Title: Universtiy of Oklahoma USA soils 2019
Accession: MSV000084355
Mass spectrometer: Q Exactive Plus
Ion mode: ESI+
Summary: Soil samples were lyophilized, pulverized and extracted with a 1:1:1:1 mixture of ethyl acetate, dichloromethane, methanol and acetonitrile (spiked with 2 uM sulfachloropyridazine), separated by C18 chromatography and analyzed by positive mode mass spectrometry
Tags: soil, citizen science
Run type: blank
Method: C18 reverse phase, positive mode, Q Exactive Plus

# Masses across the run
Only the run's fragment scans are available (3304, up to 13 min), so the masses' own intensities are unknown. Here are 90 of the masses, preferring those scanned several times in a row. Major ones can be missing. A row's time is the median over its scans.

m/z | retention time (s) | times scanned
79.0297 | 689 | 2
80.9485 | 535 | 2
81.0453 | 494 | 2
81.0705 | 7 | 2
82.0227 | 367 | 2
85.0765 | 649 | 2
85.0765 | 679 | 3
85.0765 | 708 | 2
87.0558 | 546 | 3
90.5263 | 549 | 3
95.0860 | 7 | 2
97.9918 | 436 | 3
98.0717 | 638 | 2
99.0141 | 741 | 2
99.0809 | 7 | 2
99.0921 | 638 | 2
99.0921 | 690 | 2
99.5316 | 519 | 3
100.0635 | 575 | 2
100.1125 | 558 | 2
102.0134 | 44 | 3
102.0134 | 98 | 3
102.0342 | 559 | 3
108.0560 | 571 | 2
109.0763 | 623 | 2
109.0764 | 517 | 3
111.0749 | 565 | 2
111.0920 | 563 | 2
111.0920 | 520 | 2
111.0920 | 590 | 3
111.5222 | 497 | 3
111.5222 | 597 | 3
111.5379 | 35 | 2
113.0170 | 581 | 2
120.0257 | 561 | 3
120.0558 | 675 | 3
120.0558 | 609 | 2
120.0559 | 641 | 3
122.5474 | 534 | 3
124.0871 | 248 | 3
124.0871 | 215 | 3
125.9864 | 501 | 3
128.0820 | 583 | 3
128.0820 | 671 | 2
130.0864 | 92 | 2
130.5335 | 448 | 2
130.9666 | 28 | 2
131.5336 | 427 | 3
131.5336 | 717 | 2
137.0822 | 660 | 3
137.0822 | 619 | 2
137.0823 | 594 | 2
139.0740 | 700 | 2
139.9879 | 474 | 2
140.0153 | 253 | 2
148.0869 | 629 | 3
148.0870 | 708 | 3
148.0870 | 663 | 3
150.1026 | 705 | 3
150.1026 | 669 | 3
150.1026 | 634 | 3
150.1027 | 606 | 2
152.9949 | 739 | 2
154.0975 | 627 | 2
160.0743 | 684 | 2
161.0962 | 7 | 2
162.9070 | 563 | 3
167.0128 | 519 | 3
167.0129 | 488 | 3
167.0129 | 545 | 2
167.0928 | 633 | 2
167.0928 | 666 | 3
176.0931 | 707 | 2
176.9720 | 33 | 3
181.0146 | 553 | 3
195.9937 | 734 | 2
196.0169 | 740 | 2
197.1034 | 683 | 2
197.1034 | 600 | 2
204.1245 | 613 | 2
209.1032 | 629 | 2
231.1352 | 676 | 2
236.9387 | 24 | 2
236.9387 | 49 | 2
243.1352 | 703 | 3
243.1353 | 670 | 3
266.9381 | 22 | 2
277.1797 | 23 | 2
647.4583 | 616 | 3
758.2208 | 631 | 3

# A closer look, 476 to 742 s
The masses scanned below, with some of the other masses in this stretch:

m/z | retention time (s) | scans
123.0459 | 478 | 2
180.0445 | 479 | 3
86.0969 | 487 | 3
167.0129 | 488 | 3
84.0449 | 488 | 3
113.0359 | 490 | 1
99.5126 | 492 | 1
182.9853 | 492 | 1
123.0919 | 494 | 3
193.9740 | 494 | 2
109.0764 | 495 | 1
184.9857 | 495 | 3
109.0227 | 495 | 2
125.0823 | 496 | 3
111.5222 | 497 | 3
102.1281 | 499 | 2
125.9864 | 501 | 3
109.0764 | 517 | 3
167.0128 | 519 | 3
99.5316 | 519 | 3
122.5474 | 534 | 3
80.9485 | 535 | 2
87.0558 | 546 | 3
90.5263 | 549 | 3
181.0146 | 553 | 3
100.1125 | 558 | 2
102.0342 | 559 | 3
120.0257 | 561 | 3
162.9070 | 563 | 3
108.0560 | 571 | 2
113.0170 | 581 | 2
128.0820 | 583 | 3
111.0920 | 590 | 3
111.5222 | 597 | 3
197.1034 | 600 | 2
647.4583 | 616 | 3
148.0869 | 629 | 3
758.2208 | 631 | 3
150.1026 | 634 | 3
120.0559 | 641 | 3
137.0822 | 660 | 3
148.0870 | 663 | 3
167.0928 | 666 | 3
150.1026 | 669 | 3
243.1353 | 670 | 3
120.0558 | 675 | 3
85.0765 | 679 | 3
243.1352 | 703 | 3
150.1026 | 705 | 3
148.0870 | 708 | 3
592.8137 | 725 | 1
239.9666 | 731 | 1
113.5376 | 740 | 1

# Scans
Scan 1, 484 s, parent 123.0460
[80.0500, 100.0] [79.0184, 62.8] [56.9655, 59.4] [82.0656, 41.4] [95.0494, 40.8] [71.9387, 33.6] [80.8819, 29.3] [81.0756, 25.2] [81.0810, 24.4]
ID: Low-mass fragments fit 95.0494 C6H7O+, 79.0184 C5H3O+.

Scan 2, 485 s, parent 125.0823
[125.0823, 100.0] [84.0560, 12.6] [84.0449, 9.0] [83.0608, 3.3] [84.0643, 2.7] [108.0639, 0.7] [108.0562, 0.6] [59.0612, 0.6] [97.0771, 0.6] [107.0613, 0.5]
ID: Low-mass fragments fit 108.0562 C5H6N3+, 84.0560 C3H6N3+, 84.0449 C4H6NO+, 83.0608 C4H7N2+. Possible markers: 84.0449 (glutamate or glutamine fragment).

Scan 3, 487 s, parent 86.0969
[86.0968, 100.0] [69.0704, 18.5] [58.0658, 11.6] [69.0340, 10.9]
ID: C5H12N+; most likely C5H11N as [M+H]+. No structure assigned.
Candidates for C5H11N [M+H]+, with the chance of each: Piperidine, C1CCNCC1 (0.20); 3-methylbutan-1-imine, CC(C)CC=N (0.10); 2-methylbutan-1-imine, CCC(C)C=N (0.04); other (0.66)
Peaks: m/z 58.0658 C3H8N+ loss of C2H4; m/z 69.0704 C5H9+ loss of NH3; m/z 86.0968 C5H12N+ (precursor)

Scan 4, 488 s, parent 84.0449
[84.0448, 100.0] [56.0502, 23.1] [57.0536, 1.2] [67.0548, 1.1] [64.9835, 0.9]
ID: C4H6NO+; most likely C4H5NO as [M+H]+. No structure assigned.
Peaks: m/z 56.0502 C3H6N+ loss of CO; m/z 84.0448 C4H6NO+ (precursor)

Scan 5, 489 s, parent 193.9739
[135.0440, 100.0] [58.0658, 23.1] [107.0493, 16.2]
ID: Not annotated.

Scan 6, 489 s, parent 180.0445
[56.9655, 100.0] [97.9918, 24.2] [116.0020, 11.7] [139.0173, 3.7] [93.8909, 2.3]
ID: Probably not a sample metabolite as such: calcium adduct ion, CaC6H10N3O+.

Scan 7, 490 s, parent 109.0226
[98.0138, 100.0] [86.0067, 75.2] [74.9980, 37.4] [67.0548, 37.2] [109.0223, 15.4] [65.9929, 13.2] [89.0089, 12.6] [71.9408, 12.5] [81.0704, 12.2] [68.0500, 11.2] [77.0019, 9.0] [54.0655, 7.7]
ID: Unassigned.

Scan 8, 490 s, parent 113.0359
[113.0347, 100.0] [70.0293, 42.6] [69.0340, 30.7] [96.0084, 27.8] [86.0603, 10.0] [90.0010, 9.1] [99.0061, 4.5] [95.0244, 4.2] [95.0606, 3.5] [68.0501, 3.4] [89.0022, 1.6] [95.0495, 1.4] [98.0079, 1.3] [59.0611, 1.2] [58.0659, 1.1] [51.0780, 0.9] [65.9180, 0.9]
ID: [M+H]+ of C4H4N2O2; best candidate, uncertain: Uracil, O=c1cc[nH]c(=O)[nH]1.
Candidates for C4H4N2O2 [M+H]+, with the chance of each: Uracil, O=c1cc[nH]c(=O)[nH]1 (0.52); other (0.48)
Peaks: m/z 70.0293 C3H4NO+ loss of HNCO; m/z 95.0244 C4H3N2O+ loss of H2O; m/z 96.0084 C4H2NO2+ loss of NH3; m/z 113.0347 C4H5N2O2+ (precursor)

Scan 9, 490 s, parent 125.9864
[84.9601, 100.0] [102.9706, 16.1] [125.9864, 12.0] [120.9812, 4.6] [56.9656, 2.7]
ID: Probably not a sample metabolite as such: calcium adduct ion, CaC3H4NO2+.

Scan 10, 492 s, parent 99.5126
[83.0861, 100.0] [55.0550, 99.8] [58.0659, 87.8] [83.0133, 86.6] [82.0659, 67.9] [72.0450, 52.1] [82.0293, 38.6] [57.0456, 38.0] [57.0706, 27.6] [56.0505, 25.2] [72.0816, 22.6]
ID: Not annotated.

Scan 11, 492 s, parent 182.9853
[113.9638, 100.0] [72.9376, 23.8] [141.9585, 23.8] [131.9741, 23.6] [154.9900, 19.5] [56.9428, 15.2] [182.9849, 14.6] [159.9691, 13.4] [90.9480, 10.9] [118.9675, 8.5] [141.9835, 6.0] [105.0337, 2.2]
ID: Reads as inorganic or metal-containing ion.

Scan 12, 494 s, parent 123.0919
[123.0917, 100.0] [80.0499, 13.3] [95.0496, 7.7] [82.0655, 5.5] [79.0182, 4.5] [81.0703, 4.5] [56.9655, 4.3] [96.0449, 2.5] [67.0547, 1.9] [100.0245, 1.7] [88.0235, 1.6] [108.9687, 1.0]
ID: The ion is C7H11N2+. This scan alone may not settle the call.
Peaks: m/z 67.0547 C5H7+ loss of C2H4N2; m/z 80.0499 C5H6N+ loss of C2H5N; m/z 81.0703 C6H9+ loss of CH2N2; m/z 82.0655 C5H8N+ loss of C2H3N; m/z 123.0917 C7H11N2+ (precursor)

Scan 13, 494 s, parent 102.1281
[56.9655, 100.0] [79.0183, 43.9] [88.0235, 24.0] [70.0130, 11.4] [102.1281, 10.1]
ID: Ion formula probably C6H16N+. The call may need more than this one scan. Much of the strong signal is not assigned to this ion.

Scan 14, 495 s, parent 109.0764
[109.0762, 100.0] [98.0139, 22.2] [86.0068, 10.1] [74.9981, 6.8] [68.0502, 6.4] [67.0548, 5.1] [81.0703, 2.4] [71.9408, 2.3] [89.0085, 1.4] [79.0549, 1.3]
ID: C6H9N2+; most likely C6H8N2 as [M+H]+. No structure assigned.

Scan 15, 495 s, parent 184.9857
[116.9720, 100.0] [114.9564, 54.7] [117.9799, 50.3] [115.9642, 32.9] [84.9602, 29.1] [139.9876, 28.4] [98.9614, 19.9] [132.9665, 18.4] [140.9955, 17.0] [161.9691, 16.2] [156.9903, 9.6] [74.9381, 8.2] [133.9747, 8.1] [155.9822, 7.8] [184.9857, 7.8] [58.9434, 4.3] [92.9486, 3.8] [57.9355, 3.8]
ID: Reads as inorganic or metal-containing ion.

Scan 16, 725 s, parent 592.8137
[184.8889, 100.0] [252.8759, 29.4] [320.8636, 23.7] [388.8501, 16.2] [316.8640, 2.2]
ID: Reads as inorganic or metal-containing ion.

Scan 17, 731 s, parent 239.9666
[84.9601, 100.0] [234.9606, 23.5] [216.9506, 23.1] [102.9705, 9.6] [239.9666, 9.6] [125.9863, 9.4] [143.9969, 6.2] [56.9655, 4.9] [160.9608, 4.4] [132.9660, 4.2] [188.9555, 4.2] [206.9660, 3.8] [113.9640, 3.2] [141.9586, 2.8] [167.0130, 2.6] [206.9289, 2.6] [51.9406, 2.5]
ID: Reads as inorganic or metal-containing ion.

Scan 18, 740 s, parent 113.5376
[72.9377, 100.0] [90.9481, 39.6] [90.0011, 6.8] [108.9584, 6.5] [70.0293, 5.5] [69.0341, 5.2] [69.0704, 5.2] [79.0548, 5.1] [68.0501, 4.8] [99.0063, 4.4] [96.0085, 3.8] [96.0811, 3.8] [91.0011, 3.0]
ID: Unknown.

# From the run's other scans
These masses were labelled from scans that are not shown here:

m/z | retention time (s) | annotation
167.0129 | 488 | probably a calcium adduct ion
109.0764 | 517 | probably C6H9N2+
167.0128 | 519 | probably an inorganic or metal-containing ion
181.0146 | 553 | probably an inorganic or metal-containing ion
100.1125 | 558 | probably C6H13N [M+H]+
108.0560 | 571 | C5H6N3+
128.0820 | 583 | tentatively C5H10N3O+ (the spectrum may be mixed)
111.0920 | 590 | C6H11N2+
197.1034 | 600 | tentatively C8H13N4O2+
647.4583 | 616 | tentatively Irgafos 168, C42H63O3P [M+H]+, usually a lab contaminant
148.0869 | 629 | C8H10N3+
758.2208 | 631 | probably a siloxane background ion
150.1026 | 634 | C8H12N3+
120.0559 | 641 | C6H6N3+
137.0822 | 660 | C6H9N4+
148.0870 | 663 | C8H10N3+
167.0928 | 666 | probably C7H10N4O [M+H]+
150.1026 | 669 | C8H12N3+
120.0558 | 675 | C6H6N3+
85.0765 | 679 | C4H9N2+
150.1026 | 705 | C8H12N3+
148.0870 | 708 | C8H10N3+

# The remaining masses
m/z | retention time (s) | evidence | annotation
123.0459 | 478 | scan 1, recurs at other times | not assigned (perhaps background, or a peak's tail)
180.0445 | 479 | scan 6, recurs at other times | probably a calcium adduct ion (perhaps background, or a peak's tail)
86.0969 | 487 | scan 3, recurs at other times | probably C5H11N [M+H]+ (perhaps background, or a peak's tail)
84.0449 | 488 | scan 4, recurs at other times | probably C4H5NO [M+H]+ (perhaps background, or a peak's tail)
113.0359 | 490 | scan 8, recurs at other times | tentatively Uracil, C4H4N2O2 [M+H]+ (perhaps background, or a peak's tail)
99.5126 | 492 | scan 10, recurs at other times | not assigned (perhaps background, or a peak's tail)
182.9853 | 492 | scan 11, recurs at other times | probably an inorganic or metal-containing ion (perhaps background, or a peak's tail)
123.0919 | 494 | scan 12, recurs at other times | probably C7H11N2+ (perhaps background, or a peak's tail)
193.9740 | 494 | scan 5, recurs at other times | not assigned (perhaps background, or a peak's tail)
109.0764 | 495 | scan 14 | probably C6H8N2 [M+H]+
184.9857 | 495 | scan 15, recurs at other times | probably an inorganic or metal-containing ion (perhaps background, or a peak's tail)
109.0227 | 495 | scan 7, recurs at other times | not assigned (perhaps background, or a peak's tail)
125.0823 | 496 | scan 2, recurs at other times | not assigned (perhaps background, or a peak's tail)
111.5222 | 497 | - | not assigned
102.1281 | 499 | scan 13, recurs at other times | tentatively C6H16N+ (the spectrum may be mixed) (perhaps background, or a peak's tail)
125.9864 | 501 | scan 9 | probably a calcium adduct ion
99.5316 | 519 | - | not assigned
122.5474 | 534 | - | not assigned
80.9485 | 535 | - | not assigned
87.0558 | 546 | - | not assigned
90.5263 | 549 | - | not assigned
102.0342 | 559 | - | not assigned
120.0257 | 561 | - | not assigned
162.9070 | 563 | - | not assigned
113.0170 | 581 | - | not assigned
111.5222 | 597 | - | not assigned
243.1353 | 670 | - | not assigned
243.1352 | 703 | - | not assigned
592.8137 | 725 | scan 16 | probably an inorganic or metal-containing ion
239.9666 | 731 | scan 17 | probably an inorganic or metal-containing ion
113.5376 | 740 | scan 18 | not assigned